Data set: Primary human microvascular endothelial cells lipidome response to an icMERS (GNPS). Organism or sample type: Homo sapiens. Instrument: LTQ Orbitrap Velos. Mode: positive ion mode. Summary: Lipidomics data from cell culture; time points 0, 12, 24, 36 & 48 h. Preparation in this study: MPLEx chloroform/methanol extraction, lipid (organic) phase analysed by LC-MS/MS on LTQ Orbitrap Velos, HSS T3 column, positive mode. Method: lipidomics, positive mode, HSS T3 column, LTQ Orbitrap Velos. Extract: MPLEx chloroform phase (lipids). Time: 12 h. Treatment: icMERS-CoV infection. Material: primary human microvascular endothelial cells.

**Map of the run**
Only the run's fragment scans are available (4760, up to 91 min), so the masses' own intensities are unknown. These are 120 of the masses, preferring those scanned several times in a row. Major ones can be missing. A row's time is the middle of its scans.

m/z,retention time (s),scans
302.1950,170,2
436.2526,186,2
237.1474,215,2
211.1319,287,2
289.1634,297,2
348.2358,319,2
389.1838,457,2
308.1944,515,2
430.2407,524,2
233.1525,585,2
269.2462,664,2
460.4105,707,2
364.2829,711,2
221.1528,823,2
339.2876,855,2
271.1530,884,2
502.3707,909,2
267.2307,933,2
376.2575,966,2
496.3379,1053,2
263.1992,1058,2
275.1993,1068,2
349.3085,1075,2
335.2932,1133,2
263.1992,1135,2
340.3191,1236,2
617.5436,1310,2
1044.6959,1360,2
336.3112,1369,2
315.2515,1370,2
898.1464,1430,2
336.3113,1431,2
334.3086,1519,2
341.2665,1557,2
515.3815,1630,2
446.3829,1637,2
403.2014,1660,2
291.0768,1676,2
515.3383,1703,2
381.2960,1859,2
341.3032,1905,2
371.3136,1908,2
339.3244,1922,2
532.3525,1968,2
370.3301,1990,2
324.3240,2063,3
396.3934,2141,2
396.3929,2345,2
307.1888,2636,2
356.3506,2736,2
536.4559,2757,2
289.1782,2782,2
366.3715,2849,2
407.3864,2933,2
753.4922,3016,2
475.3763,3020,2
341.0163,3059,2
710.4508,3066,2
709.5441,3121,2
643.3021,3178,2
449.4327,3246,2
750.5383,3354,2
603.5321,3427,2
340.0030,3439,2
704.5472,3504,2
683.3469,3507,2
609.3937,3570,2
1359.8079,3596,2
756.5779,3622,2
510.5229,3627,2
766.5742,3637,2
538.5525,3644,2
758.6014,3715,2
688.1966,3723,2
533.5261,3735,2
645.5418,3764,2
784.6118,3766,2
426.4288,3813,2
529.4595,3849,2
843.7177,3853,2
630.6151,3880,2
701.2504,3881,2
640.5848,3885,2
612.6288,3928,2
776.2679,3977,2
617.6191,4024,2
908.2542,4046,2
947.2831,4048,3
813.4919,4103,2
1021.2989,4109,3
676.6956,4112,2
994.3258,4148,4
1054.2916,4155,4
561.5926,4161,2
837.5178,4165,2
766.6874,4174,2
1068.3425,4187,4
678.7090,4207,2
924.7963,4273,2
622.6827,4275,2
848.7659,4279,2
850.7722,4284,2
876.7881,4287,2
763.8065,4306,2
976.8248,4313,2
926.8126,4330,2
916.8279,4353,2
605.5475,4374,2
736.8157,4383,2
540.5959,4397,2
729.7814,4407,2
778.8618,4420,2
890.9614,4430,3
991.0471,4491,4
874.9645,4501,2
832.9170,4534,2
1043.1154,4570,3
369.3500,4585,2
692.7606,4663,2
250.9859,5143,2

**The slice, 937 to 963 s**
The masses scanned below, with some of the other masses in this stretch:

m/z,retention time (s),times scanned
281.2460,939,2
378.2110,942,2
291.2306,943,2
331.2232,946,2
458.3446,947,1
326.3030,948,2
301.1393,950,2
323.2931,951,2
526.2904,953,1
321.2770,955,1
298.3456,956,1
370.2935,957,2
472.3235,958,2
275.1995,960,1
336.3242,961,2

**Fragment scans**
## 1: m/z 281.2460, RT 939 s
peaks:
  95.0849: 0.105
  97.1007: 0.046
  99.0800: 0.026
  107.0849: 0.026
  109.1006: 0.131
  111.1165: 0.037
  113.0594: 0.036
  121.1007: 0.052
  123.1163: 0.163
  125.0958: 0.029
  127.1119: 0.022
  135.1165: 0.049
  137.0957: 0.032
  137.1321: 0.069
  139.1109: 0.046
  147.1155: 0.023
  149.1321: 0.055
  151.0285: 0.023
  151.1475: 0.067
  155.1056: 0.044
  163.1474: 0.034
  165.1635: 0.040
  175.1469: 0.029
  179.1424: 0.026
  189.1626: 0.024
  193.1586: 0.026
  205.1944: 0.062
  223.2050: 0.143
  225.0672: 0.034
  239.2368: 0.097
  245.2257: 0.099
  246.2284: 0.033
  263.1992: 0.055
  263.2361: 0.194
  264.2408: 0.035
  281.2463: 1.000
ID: Ion formula C18H33O2+; adduct and structure open.
Fragment ions: 281.2463 C18H33O2+ precursor; 263.2361 C18H31O+ (H2O lost); 245.2257 C18H29+ (2 H2O lost); 239.2368 C16H31O+ (C2H2O lost); 223.2050 C15H27O+ (C3H6O lost); 205.1944 C15H25+ (C3H8O2 lost); 193.1586 C13H21O+ (C5H12O lost); 179.1424 C12H19O+ (C6H14O lost); 165.1635 C12H21+ (C6H12O2 lost); 163.1474 C12H19+ (C6H14O2 lost); 155.1056 C9H15O2+ (C9H18 lost); 151.1475 C11H19+ (C7H14O2 lost); 149.1321 C11H17+ (C7H16O2 lost); 147.1155 C11H15+; 139.1109 C9H15O+ (C9H18O lost); 137.1321 C10H17+ (C8H16O2 lost); 137.0957 C9H13O+ (C9H20O lost); 135.1165 C10H15+ (C8H18O2 lost); 127.1119 C8H15O+ (C10H18O lost); 125.0958 C8H13O+ (C10H20O lost); 123.1163 C9H15+ (C9H18O2 lost); 121.1007 C9H13+ (C9H20O2 lost); 113.0594 C6H9O2+ (C12H24 lost); 111.1165 C8H15+ (C10H18O2 lost); 109.1006 C8H13+ (C10H20O2 lost); 107.0849 C8H11+ (C10H22O2 lost); 99.0800 C6H11O+ (C12H22O lost); 97.1007 C7H13+ (C11H20O2 lost); 95.0849 C7H11+ (C11H22O2 lost)

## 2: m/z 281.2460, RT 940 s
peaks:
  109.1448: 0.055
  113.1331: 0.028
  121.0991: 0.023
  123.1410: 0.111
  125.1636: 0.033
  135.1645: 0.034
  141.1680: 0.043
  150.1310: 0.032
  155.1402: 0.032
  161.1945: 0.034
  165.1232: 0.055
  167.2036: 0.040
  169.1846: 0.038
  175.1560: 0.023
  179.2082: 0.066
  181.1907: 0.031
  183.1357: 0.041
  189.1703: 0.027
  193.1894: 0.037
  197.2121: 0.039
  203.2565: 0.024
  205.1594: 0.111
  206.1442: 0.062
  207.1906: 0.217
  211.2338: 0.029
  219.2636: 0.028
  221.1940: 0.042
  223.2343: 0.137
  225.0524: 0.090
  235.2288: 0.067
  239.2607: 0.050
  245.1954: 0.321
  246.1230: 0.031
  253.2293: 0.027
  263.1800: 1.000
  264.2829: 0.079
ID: Ion formula C18H33O2+; adduct and structure open. This scan alone may not settle the call. Much of the strong signal is not assigned to this ion.

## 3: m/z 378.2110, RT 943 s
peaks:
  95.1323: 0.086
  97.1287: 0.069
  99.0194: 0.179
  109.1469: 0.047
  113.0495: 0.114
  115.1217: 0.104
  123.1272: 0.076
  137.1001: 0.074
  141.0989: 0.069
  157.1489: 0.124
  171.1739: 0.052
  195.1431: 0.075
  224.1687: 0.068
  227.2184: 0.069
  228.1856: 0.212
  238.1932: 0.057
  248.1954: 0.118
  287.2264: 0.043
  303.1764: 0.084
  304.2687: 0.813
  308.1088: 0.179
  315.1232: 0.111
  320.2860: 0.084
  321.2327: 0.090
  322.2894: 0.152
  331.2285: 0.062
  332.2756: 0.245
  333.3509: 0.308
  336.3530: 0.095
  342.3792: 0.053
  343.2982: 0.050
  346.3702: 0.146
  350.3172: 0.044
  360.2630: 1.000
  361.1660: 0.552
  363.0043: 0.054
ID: Low-mass fragments fit 171.1739 C11H23O+, 115.1217 C6H15N2+.

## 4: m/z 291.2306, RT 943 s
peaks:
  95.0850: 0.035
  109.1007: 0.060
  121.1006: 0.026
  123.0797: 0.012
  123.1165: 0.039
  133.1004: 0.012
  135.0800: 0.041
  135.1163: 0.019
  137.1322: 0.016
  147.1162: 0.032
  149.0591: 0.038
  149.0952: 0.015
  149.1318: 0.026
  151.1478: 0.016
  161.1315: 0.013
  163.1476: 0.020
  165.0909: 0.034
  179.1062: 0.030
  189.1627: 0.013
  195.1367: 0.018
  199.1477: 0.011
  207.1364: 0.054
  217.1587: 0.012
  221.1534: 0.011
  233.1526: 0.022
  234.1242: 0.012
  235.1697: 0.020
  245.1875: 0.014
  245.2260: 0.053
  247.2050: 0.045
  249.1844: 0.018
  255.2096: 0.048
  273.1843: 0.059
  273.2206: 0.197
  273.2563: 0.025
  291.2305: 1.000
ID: Ion formula C19H31O2+; adduct and structure open.
Fragment ions: 291.2305 C19H31O2+ precursor; 273.2206 C19H29O+ (H2O lost); 255.2096 C19H27+ (2 H2O lost); 249.1844 C16H25O2+ (C3H6 lost); 247.2050 C17H27O+ (C2H4O lost); 245.2260 C18H29+ (CH2O2 lost); 235.1697 C15H23O2+ (C4H8 lost); 233.1526 C15H21O2+ (C4H10 lost); 221.1534 C14H21O2+ (C5H10 lost); 217.1587 C15H21O+ (C4H10O lost); 207.1364 C13H19O2+ (C6H12 lost); 195.1367 C12H19O2+ (C7H12 lost); 189.1627 C14H21+ (C5H10O2 lost); 179.1062 C11H15O2+ (C8H16 lost); 165.0909 C10H13O2+ (C9H18 lost); 163.1476 C12H19+ (C7H12O2 lost); 161.1315 C12H17+ (C7H14O2 lost); 151.1478 C11H19+ (C8H12O2 lost); 149.1318 C11H17+ (C8H14O2 lost); 149.0952 C10H13O+ (C9H18O lost); 149.0591 C9H9O2+ (C10H22 lost); 147.1162 C11H15+ (C8H16O2 lost); 137.1322 C10H17+ (C9H14O2 lost); 135.1163 C10H15+ (C9H16O2 lost); 135.0800 C9H11O+ (C10H20O lost); 133.1004 C10H13+ (C9H18O2 lost); 123.1165 C9H15+ (C10H16O2 lost); 123.0797 C8H11O+ (C11H20O lost); 121.1006 C9H13+ (C10H18O2 lost); 109.1007 C8H13+ (C11H18O2 lost); 95.0850 C7H11+ (C12H20O2 lost)

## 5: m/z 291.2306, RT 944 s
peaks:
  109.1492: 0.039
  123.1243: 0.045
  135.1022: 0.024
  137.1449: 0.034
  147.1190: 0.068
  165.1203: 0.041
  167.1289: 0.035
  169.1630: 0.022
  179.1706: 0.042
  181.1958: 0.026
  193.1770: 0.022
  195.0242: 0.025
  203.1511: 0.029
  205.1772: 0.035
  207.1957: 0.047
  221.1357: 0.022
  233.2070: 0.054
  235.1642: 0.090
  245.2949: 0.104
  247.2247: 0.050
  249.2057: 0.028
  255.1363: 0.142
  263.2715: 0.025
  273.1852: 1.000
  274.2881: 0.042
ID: Ion formula C19H31O2+; adduct and structure open. This scan alone may not settle the call. Much of the strong signal is not assigned to this ion.

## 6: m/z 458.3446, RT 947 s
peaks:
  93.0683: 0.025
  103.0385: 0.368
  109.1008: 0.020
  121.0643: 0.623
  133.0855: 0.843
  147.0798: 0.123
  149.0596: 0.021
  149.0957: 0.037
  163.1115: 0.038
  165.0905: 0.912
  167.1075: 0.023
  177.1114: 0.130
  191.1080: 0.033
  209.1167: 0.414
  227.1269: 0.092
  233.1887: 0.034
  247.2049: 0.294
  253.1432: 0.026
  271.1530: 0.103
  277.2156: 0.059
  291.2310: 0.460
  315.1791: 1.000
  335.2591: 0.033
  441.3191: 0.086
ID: Tentatively CCCCCCC(C)(C)c1ccc(OCCOCCOCCOCCOCCO)cc1 or a related isomer (C25H44O6, [M+NH4]+).
Fragment ions: 441.3191 C25H45O6+ (NH3 lost); 315.1791 C16H27O6+ (C9H21N lost); 271.1530 C14H23O5+ (C11H25NO lost); 247.2049 C17H27O+; 227.1269 C12H19O4+; 209.1167 C12H17O3+; 165.0905 C10H13O2+; 147.0798 C10H11O+; 121.0643 C8H9O+; 103.0385 C4H7O3+
Chance of each structure for C25H44O6 [M+NH4]+: CCCCCCC(C)(C)c1ccc(OCCOCCOCCOCCOCCO)cc1 (0.39); CCCCCCCCCc1ccc(OCCOCCOCCOCCOCCO)cc1 (0.16); none of these (0.45)

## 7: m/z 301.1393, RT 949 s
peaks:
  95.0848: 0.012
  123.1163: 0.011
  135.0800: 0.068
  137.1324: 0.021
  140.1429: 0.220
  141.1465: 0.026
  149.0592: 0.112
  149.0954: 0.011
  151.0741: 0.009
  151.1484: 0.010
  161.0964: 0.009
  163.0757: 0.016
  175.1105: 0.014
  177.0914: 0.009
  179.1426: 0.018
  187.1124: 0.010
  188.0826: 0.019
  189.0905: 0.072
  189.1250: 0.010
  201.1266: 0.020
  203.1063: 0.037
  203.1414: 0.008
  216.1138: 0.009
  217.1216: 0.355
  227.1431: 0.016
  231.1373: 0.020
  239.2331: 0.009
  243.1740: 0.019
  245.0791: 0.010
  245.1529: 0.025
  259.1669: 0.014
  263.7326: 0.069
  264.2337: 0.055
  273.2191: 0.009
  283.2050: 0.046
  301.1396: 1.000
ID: Best ion formula, uncertain: C16H22NaO4+. This spectrum alone may not be enough to confirm it.
Fragment ions: 301.1396 C16H22NaO4+ precursor; 231.1373 C15H19O2+ (CH3NaO2 lost); 227.1431 C16H19O+; 217.1216 C14H17O2+ (C2H5NaO2 lost); 203.1063 C13H15O2+ (C3H7NaO2 lost); 201.1266 C14H17O+ (C2H5NaO3 lost); 189.0905 C12H13O2+ (C4H9NaO2 lost); 179.1426 C12H19O+ (C4H3NaO3 lost); 163.0757 C10H11O2+ (C6H11NaO2 lost); 149.0592 C9H9O2+ (C7H13NaO2 lost); 137.1324 C10H17+ (C6H5NaO4 lost); 135.0800 C9H11O+ (C7H11NaO3 lost)
Chance of each structure for C16H22O4 [M+Na]+: Dibutyl phthalate, CCCCOC(=O)c1ccccc1C(=O)OCCCC (0.14); Diisobutyl phthalate, CC(C)COC(=O)c1ccccc1C(=O)OCC(C)C (0.03); none of these (0.83)

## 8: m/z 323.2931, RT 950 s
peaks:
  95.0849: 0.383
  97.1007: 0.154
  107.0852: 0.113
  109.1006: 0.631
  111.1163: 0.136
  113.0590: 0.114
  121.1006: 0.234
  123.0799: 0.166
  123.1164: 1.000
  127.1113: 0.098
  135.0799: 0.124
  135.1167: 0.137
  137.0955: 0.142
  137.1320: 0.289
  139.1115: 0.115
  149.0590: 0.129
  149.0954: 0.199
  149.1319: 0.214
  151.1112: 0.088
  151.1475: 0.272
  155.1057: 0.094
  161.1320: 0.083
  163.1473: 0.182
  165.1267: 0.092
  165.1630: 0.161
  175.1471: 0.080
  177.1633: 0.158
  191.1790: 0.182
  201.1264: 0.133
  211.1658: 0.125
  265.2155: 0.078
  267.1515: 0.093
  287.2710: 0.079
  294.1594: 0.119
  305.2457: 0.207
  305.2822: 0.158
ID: Ion formula C21H39O2+; adduct and structure open.
Fragment ions: 305.2822 C21H37O+ (H2O lost); 287.2710 C21H35+ (2 H2O lost); 265.2155 C17H29O2+ (C4H10 lost); 191.1790 C14H23+ (C7H16O2 lost); 177.1633 C13H21+ (C8H18O2 lost); 175.1471 C13H19+; 165.1630 C12H21+ (C9H18O2 lost); 165.1267 C11H17O+ (C10H22O lost); 163.1473 C12H19+ (C9H20O2 lost); 161.1320 C12H17+; 155.1057 C9H15O2+ (C12H24 lost); 151.1475 C11H19+ (C10H20O2 lost); 151.1112 C10H15O+ (C11H24O lost); 149.1319 C11H17+ (C10H22O2 lost); 149.0954 C10H13O+; 139.1115 C9H15O+ (C12H24O lost); 137.1320 C10H17+ (C11H22O2 lost); 137.0955 C9H13O+ (C12H26O lost); 135.1167 C10H15+ (C11H24O2 lost); 135.0799 C9H11O+; 127.1113 C8H15O+ (C13H24O lost); 123.1164 C9H15+; 123.0799 C8H11O+; 121.1006 C9H13+; 113.0590 C6H9O2+; 111.1163 C8H15+; 109.1006 C8H13+; 107.0852 C8H11+; 97.1007 C7H13+; 95.0849 C7H11+

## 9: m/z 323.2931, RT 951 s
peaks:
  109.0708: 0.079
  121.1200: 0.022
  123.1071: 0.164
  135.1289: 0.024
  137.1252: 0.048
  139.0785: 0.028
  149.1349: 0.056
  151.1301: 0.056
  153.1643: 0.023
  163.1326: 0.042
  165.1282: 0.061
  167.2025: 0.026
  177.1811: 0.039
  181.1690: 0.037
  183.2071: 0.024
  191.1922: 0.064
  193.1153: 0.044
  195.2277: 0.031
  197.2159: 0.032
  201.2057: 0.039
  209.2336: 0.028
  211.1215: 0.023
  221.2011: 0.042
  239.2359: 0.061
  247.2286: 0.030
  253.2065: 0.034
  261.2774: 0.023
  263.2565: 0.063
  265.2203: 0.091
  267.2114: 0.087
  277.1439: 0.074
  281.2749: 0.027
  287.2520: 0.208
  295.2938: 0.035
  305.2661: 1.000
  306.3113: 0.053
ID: Ion formula C21H39O2+; adduct and structure open. This scan alone may not settle the call. Much of the strong signal is not assigned to this ion.

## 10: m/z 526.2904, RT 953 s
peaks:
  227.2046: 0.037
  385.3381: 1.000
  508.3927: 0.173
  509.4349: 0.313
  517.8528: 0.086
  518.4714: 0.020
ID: Ion formula C27H45NO7P+; adduct and structure open. This scan alone may not settle the call. Much of the strong signal is not assigned to this ion.

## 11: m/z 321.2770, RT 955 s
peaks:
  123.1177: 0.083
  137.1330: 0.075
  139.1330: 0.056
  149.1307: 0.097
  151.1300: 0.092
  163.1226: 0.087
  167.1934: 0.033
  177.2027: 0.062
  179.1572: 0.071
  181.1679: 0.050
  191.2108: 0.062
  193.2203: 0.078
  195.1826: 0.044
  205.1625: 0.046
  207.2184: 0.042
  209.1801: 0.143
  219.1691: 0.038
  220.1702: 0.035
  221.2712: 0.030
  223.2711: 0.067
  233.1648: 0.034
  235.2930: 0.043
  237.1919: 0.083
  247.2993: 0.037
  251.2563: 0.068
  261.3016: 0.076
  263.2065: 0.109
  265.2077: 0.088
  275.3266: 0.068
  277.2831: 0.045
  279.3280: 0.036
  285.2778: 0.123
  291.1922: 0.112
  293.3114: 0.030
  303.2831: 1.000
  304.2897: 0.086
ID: Best ion formula, uncertain: C21H37O2+. This scan alone may not settle the call. Much of the strong signal is not assigned to this ion.

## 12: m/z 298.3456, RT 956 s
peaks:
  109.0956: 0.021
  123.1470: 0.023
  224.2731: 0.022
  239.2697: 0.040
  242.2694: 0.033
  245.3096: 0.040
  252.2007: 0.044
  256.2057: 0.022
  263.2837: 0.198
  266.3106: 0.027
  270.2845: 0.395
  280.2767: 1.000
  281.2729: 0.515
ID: Best ion formula, uncertain: C20H44N+. Much of the strong signal is not assigned to this ion.

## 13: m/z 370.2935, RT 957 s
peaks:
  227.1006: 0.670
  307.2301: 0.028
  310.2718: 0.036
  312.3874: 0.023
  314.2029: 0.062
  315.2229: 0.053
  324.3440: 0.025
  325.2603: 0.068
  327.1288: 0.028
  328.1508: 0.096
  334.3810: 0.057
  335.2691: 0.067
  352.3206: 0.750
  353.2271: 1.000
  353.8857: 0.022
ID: Ion formula C21H40NO4+; adduct and structure open. This scan alone may not settle the call. Much of the strong signal is not assigned to this ion.

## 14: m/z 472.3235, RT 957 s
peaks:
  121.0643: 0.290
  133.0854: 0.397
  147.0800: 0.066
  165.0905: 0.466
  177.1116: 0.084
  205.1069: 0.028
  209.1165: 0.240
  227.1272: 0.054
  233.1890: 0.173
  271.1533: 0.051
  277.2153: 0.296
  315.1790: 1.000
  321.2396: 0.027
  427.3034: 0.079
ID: Likely formula C25H42O7 ([M+NH4]+, ion C25H46NO7+).
Fragment ions: 427.3034 C24H43O6+ (CH3NO lost); 315.1790 C16H27O6+ (C9H19NO lost); 277.2153 C18H29O2+ (C7H17NO5 lost); 271.1533 C14H23O5+; 233.1890 C16H25O+; 227.1272 C12H19O4+; 209.1165 C12H17O3+; 165.0905 C10H13O2+; 147.0800 C10H11O+; 121.0643 C8H9O+
Chance of each structure for C25H42O7 [M+NH4]+: CC(C)(C)CC(C)(C)c1ccc(OCCOCCOCCOCCOCCOC=O)cc1 (in silico) (0.19); CCCCCCCCOCCOCCOCCOCCOCCOc1ccc(C=O)cc1 (0.03); none of these (0.78)

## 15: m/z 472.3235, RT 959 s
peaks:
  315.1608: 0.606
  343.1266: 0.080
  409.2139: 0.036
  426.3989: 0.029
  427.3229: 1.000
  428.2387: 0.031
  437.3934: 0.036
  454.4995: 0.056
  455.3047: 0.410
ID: Best ion formula, uncertain: C25H46NO7+. This scan alone may not settle the call. Much of the strong signal is not assigned to this ion.

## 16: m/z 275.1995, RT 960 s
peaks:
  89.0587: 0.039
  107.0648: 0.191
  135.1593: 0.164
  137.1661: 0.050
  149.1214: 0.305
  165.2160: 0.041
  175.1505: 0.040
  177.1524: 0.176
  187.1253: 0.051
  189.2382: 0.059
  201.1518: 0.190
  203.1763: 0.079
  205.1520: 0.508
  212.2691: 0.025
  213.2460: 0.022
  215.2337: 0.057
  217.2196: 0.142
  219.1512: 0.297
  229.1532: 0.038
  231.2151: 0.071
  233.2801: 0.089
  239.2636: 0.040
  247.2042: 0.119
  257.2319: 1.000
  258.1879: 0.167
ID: Ion formula C18H27O2+; adduct and structure open. This scan alone may not settle the call. Much of the strong signal is not assigned to this ion.

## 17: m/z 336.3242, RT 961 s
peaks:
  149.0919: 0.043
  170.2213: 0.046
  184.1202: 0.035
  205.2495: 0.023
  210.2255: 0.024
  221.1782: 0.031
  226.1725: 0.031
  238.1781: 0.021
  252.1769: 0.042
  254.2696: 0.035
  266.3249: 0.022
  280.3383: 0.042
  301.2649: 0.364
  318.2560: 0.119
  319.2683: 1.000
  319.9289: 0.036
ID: Ion formula C22H42NO+; adduct and structure open. This scan alone may not settle the call. Much of the strong signal is not assigned to this ion.

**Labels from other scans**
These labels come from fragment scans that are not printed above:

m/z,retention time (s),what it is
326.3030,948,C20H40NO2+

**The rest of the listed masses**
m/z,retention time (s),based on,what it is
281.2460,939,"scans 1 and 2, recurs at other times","C18H33O2+ (perhaps background, or a peak's tail)"
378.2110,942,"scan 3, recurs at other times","unknown (perhaps background, or a peak's tail)"
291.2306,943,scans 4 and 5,C19H31O2+
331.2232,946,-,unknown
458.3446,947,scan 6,"tentatively CCCCCCC(C)(C)c1ccc(OCCOCCOCCOCCOCCO)cc1 or an isomer, C25H44O6 [M+NH4]+, usually a lab contaminant"
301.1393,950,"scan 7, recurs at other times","tentatively C16H22NaO4+ (perhaps background, or a peak's tail)"
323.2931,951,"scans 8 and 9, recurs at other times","C21H39O2+ (perhaps background, or a peak's tail)"
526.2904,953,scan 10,probably C27H45NO7P+ (the spectrum may be mixed)
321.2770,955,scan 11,tentatively C21H37O2+ (the spectrum may be mixed)
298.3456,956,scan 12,tentatively C20H44N+ (the spectrum may be mixed)
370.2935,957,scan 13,probably C21H40NO4+ (the spectrum may be mixed)
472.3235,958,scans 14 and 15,probably C25H42O7 [M+NH4]+
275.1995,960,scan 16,probably C18H27O2+ (the spectrum may be mixed)
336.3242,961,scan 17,probably C22H42NO+ (the spectrum may be mixed)